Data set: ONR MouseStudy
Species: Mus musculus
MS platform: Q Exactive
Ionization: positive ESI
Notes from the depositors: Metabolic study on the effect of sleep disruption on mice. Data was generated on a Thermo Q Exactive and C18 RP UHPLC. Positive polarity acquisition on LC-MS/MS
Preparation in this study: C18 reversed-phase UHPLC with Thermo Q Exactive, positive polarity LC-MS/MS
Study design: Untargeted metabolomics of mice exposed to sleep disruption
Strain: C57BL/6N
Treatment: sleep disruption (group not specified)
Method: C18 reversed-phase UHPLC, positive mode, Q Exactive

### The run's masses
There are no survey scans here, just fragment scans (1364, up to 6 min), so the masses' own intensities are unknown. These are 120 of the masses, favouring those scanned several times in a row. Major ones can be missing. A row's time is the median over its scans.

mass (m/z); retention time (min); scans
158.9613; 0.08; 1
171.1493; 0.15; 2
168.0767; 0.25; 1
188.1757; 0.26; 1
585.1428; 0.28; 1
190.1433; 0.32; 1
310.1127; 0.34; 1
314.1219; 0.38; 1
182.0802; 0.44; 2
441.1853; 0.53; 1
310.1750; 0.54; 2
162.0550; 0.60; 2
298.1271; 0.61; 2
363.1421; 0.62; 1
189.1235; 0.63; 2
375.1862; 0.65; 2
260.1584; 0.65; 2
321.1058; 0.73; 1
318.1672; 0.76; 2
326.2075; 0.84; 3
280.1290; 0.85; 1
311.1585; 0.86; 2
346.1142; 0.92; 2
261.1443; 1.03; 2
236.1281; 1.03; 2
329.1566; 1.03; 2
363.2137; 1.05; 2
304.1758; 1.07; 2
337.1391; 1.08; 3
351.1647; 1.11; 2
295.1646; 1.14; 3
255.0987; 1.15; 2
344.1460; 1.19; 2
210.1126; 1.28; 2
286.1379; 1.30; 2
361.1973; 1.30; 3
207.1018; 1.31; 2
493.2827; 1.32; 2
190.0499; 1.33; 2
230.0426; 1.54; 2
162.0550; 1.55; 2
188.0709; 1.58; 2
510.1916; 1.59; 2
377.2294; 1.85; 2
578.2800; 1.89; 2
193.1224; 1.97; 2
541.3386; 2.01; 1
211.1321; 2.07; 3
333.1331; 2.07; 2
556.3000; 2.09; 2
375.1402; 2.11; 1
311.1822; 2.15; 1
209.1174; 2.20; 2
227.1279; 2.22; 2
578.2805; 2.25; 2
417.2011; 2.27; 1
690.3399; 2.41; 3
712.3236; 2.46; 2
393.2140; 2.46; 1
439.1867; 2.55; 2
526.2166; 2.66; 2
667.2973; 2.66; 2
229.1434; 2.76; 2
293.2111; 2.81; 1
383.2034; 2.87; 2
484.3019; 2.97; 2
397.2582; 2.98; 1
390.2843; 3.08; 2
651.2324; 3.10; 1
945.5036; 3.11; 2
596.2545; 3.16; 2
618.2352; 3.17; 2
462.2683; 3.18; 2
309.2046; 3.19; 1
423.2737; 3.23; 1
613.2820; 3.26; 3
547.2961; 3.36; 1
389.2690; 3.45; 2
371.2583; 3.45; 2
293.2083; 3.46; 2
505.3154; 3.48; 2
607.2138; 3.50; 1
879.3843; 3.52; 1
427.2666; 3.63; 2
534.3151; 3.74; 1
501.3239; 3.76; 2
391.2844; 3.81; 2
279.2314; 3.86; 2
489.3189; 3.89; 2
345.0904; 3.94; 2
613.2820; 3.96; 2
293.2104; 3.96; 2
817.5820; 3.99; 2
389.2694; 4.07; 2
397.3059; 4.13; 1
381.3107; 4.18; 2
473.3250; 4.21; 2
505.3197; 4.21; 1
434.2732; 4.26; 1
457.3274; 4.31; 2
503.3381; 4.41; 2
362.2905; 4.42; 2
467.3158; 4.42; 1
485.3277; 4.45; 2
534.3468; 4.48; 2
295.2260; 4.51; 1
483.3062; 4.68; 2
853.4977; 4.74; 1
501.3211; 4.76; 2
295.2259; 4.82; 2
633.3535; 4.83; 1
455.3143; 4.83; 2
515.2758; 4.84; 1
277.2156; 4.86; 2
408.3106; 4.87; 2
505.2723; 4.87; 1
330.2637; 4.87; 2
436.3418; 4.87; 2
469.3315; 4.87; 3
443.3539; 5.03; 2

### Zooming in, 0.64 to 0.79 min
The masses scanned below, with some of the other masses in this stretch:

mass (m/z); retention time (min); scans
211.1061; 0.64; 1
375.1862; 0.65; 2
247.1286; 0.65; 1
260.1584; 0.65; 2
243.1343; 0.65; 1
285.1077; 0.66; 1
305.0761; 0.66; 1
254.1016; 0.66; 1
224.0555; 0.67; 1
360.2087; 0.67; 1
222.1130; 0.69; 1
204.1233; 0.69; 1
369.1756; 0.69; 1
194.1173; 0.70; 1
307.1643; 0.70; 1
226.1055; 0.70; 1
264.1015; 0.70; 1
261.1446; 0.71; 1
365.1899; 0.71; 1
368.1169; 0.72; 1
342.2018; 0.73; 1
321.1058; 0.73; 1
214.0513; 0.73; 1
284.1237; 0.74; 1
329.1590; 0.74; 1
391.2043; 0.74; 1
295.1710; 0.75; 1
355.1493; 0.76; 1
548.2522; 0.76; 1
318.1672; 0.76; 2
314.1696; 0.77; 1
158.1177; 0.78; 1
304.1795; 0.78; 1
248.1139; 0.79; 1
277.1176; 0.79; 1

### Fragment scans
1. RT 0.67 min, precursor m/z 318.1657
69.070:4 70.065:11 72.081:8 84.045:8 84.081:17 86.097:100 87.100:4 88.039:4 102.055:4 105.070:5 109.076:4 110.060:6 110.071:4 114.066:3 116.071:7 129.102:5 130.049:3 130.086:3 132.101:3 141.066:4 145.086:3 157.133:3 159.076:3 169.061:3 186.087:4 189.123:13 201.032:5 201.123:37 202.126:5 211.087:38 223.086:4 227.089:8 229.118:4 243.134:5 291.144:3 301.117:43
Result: Likely formula C13H23N3O6 ([M+H]+, ion C13H24N3O6+). Confidence 0.95.
Assigned peaks:
- 243.134 = C11H19N2O4+ loss of C2H5NO2
- 229.118 = C10H17N2O4+ loss of C3H7NO2
- 201.123 = C9H17N2O3+
- 189.123 = C8H17N2O3+
- 129.102 = C6H13N2O+
- 116.071 = C5H10NO2+
- 110.071 = C5H8N3+
- 110.060 = C6H8NO+
- 109.076 = C6H9N2+
- 105.070 = C8H9+
- 86.097 = C5H12N+
- 84.081 = C5H10N+
- 84.045 = C4H6NO+
- 72.081 = C4H10N+
- 70.065 = C4H8N+

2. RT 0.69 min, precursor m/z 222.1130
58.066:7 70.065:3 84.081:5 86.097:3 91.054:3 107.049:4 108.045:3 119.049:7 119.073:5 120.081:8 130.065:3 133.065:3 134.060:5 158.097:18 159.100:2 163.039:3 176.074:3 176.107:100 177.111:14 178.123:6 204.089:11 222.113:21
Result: Likely formula C12H15NO3 ([M+H]+, ion C12H16NO3+). Confidence 0.89.
Assigned peaks:
- 222.113 = C12H16NO3+ (precursor)
- 178.123 = C11H16NO+ loss of CO2
- 176.107 = C11H14NO+ loss of CH2O2
- 158.097 = C11H12N+ loss of CH2O2 + H2O
- 134.060 = C8H8NO+ loss of C4H8O2
- 120.081 = C8H10N+
- 119.049 = C8H7O+
- 84.081 = C5H10N+
- 58.066 = C3H8N+

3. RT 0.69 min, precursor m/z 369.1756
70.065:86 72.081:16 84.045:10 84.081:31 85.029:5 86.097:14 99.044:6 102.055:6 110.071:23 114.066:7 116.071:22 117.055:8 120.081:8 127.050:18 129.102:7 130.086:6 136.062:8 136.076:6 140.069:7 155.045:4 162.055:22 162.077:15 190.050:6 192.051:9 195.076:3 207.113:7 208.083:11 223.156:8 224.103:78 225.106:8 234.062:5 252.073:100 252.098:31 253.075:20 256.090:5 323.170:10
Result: Losses from the precursor: CH2O2 to 323.170. Fragments with one fitting formula: 127.050 C5H7N2O2+, 120.081 C8H10N+, 117.055 C5H9O3+, 116.071 C5H10NO2+, 102.055 C4H8NO2+, 86.097 C5H12N+, 85.029 C4H5O2+, 84.081 C5H10N+, 84.045 C4H6NO+, 72.081 C4H10N+, 70.065 C4H8N+. Possible markers: 84.081 (lysine or pipecolate immonium), 70.065 (proline immonium). Formula: undetermined. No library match.

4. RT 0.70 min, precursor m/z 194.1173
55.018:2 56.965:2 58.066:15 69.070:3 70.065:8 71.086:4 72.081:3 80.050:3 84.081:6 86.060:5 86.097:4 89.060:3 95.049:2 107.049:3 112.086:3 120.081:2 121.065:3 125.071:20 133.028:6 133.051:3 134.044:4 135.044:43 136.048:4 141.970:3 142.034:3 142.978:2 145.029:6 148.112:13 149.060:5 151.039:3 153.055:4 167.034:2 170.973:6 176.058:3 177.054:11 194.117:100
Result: Likely formula C11H15NO2 ([M+H]+, ion C11H16NO2+). Confidence 0.77.
Assigned peaks:
- 194.117 = C11H16NO2+ (precursor)
- 149.060 = C9H9O2+ loss of C2H7N
- 148.112 = C10H14N+ loss of CH2O2
- 135.044 = C8H7O2+ loss of C3H9N
- 121.065 = C8H9O+ loss of C3H7NO
- 120.081 = C8H10N+ loss of C3H6O2
- 107.049 = C7H7O+ loss of C4H9NO
- 95.049 = C6H7O+ loss of C5H9NO
- 86.097 = C5H12N+
- 86.060 = C4H8NO+
- 84.081 = C5H10N+
- 80.050 = C5H6N+
- 72.081 = C4H10N+
- 71.086 = C5H11+
- 70.065 = C4H8N+
- 69.070 = C5H9+
- 58.066 = C3H8N+
- 55.018 = C3H3O+

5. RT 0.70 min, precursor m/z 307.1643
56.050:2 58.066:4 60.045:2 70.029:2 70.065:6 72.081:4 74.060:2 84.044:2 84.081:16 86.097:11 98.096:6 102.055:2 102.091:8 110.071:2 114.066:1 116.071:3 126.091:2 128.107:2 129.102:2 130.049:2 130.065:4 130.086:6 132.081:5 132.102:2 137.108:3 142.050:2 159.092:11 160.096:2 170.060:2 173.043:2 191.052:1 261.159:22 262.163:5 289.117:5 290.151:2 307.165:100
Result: Best ion formula, uncertain: C16H23N2O4+. A better scan would help confirm this. Confidence 0.88.
Assigned peaks:
- 307.165 = C16H23N2O4+ (precursor)
- 261.159 = C15H21N2O2+ loss of CH2O2
- 159.092 = C10H11N2+
- 142.050 = C6H8NO3+
- 137.108 = C8H13N2+
- 132.102 = C6H14NO2+
- 132.081 = C9H10N+
- 130.086 = C6H12NO2+
- 130.065 = C9H8N+
- 130.049 = C5H8NO3+
- 129.102 = C6H13N2O+
- 128.107 = C7H14NO+
- 126.091 = C7H12NO+
- 116.071 = C5H10NO2+
- 102.091 = C5H12NO+
- 102.055 = C4H8NO2+
- 98.096 = C6H12N+
- 86.097 = C5H12N+
- 84.081 = C5H10N+
- 84.044 = C4H6NO+
- 74.060 = C3H8NO+
- 72.081 = C4H10N+
- 70.065 = C4H8N+
- 70.029 = C3H4NO+
- 60.045 = C2H6NO+
- 58.066 = C3H8N+
- 56.050 = C3H6N+

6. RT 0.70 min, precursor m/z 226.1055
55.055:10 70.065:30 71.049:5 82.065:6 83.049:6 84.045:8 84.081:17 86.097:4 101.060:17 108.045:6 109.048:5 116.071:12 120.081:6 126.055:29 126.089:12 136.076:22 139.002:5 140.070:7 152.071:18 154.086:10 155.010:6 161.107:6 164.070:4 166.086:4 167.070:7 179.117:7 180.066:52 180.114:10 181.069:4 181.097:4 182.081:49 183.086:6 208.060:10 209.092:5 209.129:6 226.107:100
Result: Fragments with one fitting formula: 161.107 C10H13N2+, 154.086 C8H12NO2+, 120.081 C8H10N+, 116.071 C5H10NO2+, 86.097 C5H12N+, 84.081 C5H10N+, 84.045 C4H6NO+, 83.049 C5H7O+, 82.065 C5H8N+, 71.049 C4H7O+, 70.065 C4H8N+, 55.055 C4H7+. Possible markers: 84.081 (lysine or pipecolate immonium), 70.065 (proline immonium). Formula: undetermined. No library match.

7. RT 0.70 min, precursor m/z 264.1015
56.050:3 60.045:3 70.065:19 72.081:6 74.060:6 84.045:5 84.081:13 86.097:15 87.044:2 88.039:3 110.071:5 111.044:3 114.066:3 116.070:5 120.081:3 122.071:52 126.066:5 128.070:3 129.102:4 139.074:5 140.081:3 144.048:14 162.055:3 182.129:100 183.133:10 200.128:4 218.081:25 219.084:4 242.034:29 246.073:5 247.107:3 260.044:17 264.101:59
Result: Fragments with one fitting formula: 122.071 C6H8N3+, 116.070 C5H10NO2+, 86.097 C5H12N+, 84.081 C5H10N+, 84.045 C4H6NO+, 74.060 C3H8NO+, 72.081 C4H10N+, 70.065 C4H8N+. Possible markers: 70.065 (proline immonium). Ranked ion formulas (unconfirmed): C9H18N3O4S+, score 0.08. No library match.

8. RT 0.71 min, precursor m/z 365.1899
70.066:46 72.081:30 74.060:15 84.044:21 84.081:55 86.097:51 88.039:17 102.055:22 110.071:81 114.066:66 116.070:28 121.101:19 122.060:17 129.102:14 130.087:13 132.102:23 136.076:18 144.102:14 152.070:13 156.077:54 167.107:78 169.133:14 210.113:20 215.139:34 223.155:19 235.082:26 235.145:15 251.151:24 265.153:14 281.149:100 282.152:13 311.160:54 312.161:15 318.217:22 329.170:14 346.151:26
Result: Likely formula C15H28N2O8 ([M+H]+, ion C15H29N2O8+). A better scan would help confirm this. Confidence 0.73.
Assigned peaks:
- 329.170 = C15H25N2O6+ loss of 2 H2O
- 311.160 = C15H23N2O5+ loss of 3 H2O
- 281.149 = C14H21N2O4+
- 265.153 = C14H21N2O3+
- 251.151 = C14H21NO3+•
- 235.145 = C13H19N2O2+
- 235.082 = C9H15O7+
- 223.155 = C10H23O5+
- 215.139 = C10H19N2O3+
- 169.133 = C9H17N2O+
- 167.107 = C10H15O2+
- 152.070 = C8H10NO2+
- 144.102 = C7H14NO2+
- 136.076 = C8H10NO+
- 132.102 = C6H14NO2+
- 130.087 = C6H12NO2+
- 129.102 = C6H13N2O+
- 122.060 = C7H8NO+
- 116.070 = C5H10NO2+
- 102.055 = C4H8NO2+
- 88.039 = C3H6NO2+
- 86.097 = C5H12N+
- 84.081 = C5H10N+
- 84.044 = C4H6NO+
- 74.060 = C3H8NO+
- 72.081 = C4H10N+
- 70.066 = C4H8N+

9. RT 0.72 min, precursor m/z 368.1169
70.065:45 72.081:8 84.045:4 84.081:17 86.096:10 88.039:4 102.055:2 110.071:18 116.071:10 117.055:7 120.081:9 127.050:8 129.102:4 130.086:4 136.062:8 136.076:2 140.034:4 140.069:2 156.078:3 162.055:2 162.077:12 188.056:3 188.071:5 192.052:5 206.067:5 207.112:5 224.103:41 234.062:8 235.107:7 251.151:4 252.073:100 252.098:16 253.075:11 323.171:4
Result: Likely formula C14H17N5O7 ([M+H]+, ion C14H18N5O7+). Confidence 0.94. Class: Purine nucleosides.
Structure candidates for C14H17N5O7 [M+H]+, most likely first:
- 0.22 O=C(O)CC(Nc1ncnc2c1ncn2C1CC(O)C(CO)O1)C(=O)O (in silico)
- 0.78 other
Assigned peaks:
- 252.098 = C11H14N3O4+
- 252.073 = C9H10N5O4+
- 235.107 = C12H15N2O3+
- 224.103 = C10H14N3O3+
- 207.112 = C11H15N2O2+
- 206.067 = C8H8N5O2+
- 192.052 = C7H6N5O2+
- 188.071 = C11H10NO2+
- 162.077 = C7H8N5+
- 136.062 = C5H6N5+
- 127.050 = C5H7N2O2+
- 120.081 = C8H10N+
- 117.055 = C5H9O3+
- 116.071 = C5H10NO2+
- 110.071 = C5H8N3+
- 86.096 = C5H12N+
- 84.081 = C5H10N+
- 84.045 = C4H6NO+
- 72.081 = C4H10N+
- 70.065 = C4H8N+

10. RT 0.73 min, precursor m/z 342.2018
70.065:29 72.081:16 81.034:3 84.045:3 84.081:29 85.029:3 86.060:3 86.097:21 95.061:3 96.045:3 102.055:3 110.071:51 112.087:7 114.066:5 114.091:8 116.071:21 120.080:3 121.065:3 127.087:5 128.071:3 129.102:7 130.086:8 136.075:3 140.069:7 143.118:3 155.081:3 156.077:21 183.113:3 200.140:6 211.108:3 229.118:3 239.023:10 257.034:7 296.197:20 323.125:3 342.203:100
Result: Likely formula C16H27N3O5 ([M+H]+, ion C16H28N3O5+). Confidence 0.85. Class: Carboxylic acids and derivatives. A better scan would help confirm this.
Structure candidates for C16H27N3O5 [M+H]+, most likely first:
- 0.07 CCC(C)C(NC(=O)C1CC(O)CN1C(=O)C1CCCN1)C(=O)O (in silico)
- 0.04 CC(C)CC(NC(=O)C1CC(O)CN1C(=O)C1CCCN1)C(=O)O (in silico)
- 0.89 other
Assigned peaks:
- 342.203 = C16H28N3O5+ (precursor)
- 296.197 = C15H26N3O3+ loss of CH2O2
- 229.118 = C10H17N2O4+
- 211.108 = C10H15N2O3+
- 200.140 = C9H18N3O2+
- 183.113 = C9H15N2O2+
- 156.077 = C6H10N3O2+
- 155.081 = C7H11N2O2+
- 143.118 = C7H15N2O+
- 136.075 = C8H10NO+
- 130.086 = C6H12NO2+
- 129.102 = C6H13N2O+
- 128.071 = C6H10NO2+
- 127.087 = C6H11N2O+
- 121.065 = C8H9O+
- 120.080 = C8H10N+
- 116.071 = C5H10NO2+
- 114.091 = C6H12NO+
- 114.066 = C4H8N3O+
- 112.087 = C5H10N3+
- 110.071 = C5H8N3+
- 102.055 = C4H8NO2+
- 96.045 = C5H6NO+
- 95.061 = C5H7N2+
- 86.097 = C5H12N+
- 86.060 = C4H8NO+
- 85.029 = C4H5O2+
- 84.081 = C5H10N+
- 84.045 = C4H6NO+
- 81.034 = C5H5O+
- 72.081 = C4H10N+
- 70.065 = C4H8N+

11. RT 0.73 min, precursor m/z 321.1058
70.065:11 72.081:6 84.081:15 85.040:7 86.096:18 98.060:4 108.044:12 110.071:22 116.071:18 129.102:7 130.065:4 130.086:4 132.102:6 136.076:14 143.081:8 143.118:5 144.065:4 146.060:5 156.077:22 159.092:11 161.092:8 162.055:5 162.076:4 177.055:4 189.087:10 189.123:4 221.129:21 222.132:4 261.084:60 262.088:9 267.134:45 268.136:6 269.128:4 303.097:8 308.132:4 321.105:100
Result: Best ion formula, uncertain: C13H18N2NaO6+. Another ion of the same compound would help confirm this. Confidence 0.63.
Assigned peaks:
- 321.105 = C13H18N2NaO6+ (precursor)
- 261.084 = C11H14N2NaO4+ loss of C2H4O2
- 189.087 = C7H13N2O4+
- 177.055 = C10H9O3+
- 162.076 = C6H12NO4+
- 162.055 = C9H8NO2+
- 161.092 = C6H13N2O3+
- 159.092 = C10H11N2+
- 146.060 = C9H8NO+
- 144.065 = C6H10NO3+
- 143.118 = C7H15N2O+
- 143.081 = C6H11N2O2+
- 136.076 = C8H10NO+
- 132.102 = C6H14NO2+
- 130.086 = C6H12NO2+
- 130.065 = C9H8N+
- 129.102 = C6H13N2O+
- 116.071 = C5H10NO2+
- 108.044 = C6H6NO+
- 98.060 = C5H8NO+
- 86.096 = C5H12N+
- 85.040 = C3H5N2O+
- 84.081 = C5H10N+
- 72.081 = C4H10N+
- 70.065 = C4H8N+

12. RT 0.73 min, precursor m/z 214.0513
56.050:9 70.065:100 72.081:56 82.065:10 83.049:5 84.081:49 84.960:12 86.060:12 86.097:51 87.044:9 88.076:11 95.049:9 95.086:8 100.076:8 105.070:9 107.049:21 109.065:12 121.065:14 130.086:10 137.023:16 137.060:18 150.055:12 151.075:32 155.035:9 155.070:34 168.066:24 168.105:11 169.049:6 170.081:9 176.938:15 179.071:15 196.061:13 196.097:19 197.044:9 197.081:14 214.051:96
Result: Fragments with one fitting formula: 95.086 C7H11+, 56.050 C3H6N+. Formula: undetermined. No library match.

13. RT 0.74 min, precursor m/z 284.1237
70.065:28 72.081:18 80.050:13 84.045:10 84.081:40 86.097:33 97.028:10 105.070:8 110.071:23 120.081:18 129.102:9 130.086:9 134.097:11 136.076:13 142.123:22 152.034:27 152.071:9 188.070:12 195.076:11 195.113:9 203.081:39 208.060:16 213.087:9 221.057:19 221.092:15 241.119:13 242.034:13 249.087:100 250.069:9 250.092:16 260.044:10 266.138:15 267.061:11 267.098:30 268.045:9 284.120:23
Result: Ion formula C12H18N3O5+; adduct and structure open. Confidence 0.99.
Assigned peaks:
- 267.098 = C12H15N2O5+ loss of NH3
- 249.087 = C12H13N2O4+ loss of H2O + NH3
- 241.119 = C11H17N2O4+ loss of HNCO
- 221.092 = C11H13N2O3+ loss of CH5NO2
- 221.057 = C10H9N2O4+
- 213.087 = C9H13N2O4+ loss of C3H5NO
- 208.060 = C10H10NO4+ loss of C2H8N2O
- 203.081 = C11H11N2O2+
- 195.113 = C10H15N2O2+ loss of C2H3NO3
- 195.076 = C9H11N2O3+ loss of C3H7NO2
- 188.070 = C11H10NO2+
- 152.071 = C8H10NO2+
- 152.034 = C7H6NO3+
- 142.123 = C8H16NO+
- 136.076 = C8H10NO+
- 134.097 = C9H12N+
- 130.086 = C6H12NO2+
- 129.102 = C6H13N2O+
- 120.081 = C8H10N+
- 110.071 = C5H8N3+
- 105.070 = C8H9+
- 97.028 = C5H5O2+
- 86.097 = C5H12N+
- 84.081 = C5H10N+
- 84.045 = C4H6NO+
- 80.050 = C5H6N+
- 72.081 = C4H10N+
- 70.065 = C4H8N+

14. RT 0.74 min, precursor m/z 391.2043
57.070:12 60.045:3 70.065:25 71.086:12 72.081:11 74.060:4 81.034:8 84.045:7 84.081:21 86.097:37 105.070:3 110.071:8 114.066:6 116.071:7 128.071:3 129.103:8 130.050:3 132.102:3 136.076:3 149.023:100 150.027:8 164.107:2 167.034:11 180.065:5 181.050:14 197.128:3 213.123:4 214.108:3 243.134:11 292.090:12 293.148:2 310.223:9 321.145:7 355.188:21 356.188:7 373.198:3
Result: Fragments with one fitting formula: 129.103 C6H13N2O+, 116.071 C5H10NO2+, 86.097 C5H12N+, 84.081 C5H10N+, 84.045 C4H6NO+, 81.034 C5H5O+, 72.081 C4H10N+, 71.086 C5H11+, 70.065 C4H8N+, 57.070 C4H9+. Possible markers: 86.097 (leucine or isoleucine immonium), 84.081 (lysine or pipecolate immonium), 70.065 (proline immonium). Formula: undetermined. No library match.

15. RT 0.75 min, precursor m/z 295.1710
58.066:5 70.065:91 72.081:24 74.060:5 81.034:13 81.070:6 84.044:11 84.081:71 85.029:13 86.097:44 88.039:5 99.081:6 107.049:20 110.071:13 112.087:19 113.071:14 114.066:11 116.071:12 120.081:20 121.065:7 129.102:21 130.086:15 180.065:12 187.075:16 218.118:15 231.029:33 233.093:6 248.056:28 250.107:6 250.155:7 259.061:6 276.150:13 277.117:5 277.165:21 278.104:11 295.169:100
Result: Fragments with one fitting formula: 114.066 C4H8N3O+, 107.049 C7H7O+, 99.081 C6H11O+, 88.039 C3H6NO2+, 86.097 C5H12N+, 85.029 C4H5O2+, 84.081 C5H10N+, 84.044 C4H6NO+, 81.070 C6H9+, 81.034 C5H5O+, 74.060 C3H8NO+, 72.081 C4H10N+, 70.065 C4H8N+, 58.066 C3H8N+. Possible markers: 86.097 (leucine or isoleucine immonium), 84.081 (lysine or pipecolate immonium), 70.065 (proline immonium). Formula: undetermined. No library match.

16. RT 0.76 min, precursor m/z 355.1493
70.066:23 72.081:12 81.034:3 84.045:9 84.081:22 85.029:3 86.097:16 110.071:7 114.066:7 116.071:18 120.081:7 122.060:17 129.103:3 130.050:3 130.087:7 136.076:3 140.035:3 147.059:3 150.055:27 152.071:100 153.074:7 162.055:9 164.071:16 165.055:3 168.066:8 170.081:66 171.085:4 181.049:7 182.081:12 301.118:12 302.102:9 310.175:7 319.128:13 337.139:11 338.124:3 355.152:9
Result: Likely formula C16H22N2O7 ([M+H]+, ion C16H23N2O7+). Confidence 0.82.
Assigned peaks:
- 355.152 = C16H23N2O7+ (precursor)
- 337.139 = C16H21N2O6+ loss of H2O
- 319.128 = C16H19N2O5+ loss of 2 H2O
- 302.102 = C16H16NO5+ loss of 2 H2O + NH3
- 301.118 = C16H17N2O4+ loss of 3 H2O
- 182.081 = C9H12NO3+
- 181.049 = C9H9O4+
- 170.081 = C8H12NO3+
- 168.066 = C8H10NO3+
- 164.071 = C9H10NO2+
- 162.055 = C9H8NO2+
- 152.071 = C8H10NO2+
- 150.055 = C8H8NO2+
- 130.087 = C6H12NO2+
- 122.060 = C7H8NO+
- 120.081 = C8H10N+
- 116.071 = C5H10NO2+
- 86.097 = C5H12N+
- 84.081 = C5H10N+
- 84.045 = C4H6NO+
- 72.081 = C4H10N+
- 70.066 = C4H8N+

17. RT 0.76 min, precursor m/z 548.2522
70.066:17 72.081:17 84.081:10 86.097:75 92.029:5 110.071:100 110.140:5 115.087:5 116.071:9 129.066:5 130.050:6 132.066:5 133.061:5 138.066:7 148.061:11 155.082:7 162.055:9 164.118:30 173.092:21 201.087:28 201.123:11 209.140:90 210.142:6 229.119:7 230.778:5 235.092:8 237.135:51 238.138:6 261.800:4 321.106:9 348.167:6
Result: Likely formula C22H37N5O11 ([M+H]+, ion C22H38N5O11+). Confidence 0.95. Class: Polypeptides.
Structure candidates for C22H37N5O11 [M+H]+, most likely first:
- 0.11 CC(C)CC(NC(=O)C(CCC(=O)O)NC(=O)C(C)N)C(=O)NC(CO)C(=O)NC(CCC(=O)O)C(=O)O (in silico)
- 0.89 other
Assigned peaks:
- 235.092 = C8H15N2O6+
- 229.119 = C10H17N2O4+
- 209.140 = C10H17N4O+
- 201.123 = C9H17N2O3+
- 201.087 = C8H13N2O4+
- 173.092 = C7H13N2O3+
- 164.118 = C9H14N3+
- 162.055 = C9H8NO2+
- 155.082 = C7H11N2O2+
- 148.061 = C5H10NO4+
- 138.066 = C6H8N3O+
- 133.061 = C4H9N2O3+
- 132.066 = C5H10NO3+
- 130.050 = C5H8NO3+
- 129.066 = C5H9N2O2+
- 116.071 = C5H10NO2+
- 115.087 = C5H11N2O+
- 110.071 = C5H8N3+
- 86.097 = C5H12N+
- 84.081 = C5H10N+
- 72.081 = C4H10N+
- 70.066 = C4H8N+

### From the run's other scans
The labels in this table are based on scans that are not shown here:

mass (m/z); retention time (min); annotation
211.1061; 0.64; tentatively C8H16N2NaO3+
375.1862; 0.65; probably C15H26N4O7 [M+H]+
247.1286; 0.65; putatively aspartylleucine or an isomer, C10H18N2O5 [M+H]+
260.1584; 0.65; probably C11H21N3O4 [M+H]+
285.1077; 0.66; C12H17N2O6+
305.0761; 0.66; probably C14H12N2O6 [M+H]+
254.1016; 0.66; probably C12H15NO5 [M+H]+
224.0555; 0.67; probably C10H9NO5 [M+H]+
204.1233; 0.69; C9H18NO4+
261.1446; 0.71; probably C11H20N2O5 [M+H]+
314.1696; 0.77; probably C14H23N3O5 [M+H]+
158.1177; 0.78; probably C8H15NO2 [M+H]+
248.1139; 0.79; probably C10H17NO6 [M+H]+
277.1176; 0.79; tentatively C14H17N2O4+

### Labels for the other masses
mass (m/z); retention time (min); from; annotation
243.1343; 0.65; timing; probably [M+H-H2O]+ of the molecule that gives 261.1446 (C11H20N2O5)
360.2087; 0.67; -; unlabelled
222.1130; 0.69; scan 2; probably C12H15NO3 [M+H]+
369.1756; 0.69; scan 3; unlabelled
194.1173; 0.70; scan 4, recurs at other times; probably C11H15NO2 [M+H]+ (perhaps background, or a peak's tail)
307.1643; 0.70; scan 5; tentatively C16H23N2O4+
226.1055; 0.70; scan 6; unlabelled
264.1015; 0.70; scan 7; unlabelled
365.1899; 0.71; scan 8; probably C15H28N2O8 [M+H]+
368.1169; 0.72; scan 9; probably C14H17N5O7 [M+H]+
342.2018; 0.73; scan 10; probably C16H27N3O5 [M+H]+
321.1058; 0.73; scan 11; tentatively C13H18N2NaO6+
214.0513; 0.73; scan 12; unlabelled
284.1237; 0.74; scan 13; C12H18N3O5+
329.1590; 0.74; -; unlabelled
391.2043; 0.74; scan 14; unlabelled
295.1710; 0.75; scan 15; unlabelled
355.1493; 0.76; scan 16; probably C16H22N2O7 [M+H]+
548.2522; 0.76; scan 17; probably C22H37N5O11 [M+H]+
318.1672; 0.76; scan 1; probably C13H23N3O6 [M+H]+
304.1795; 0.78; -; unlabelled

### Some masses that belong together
- At 0.71 min, 2 masses probably come from one molecule, C11H20N2O5: 261.1446 [M+H]+ and 243.1343 [M+H-H2O]+.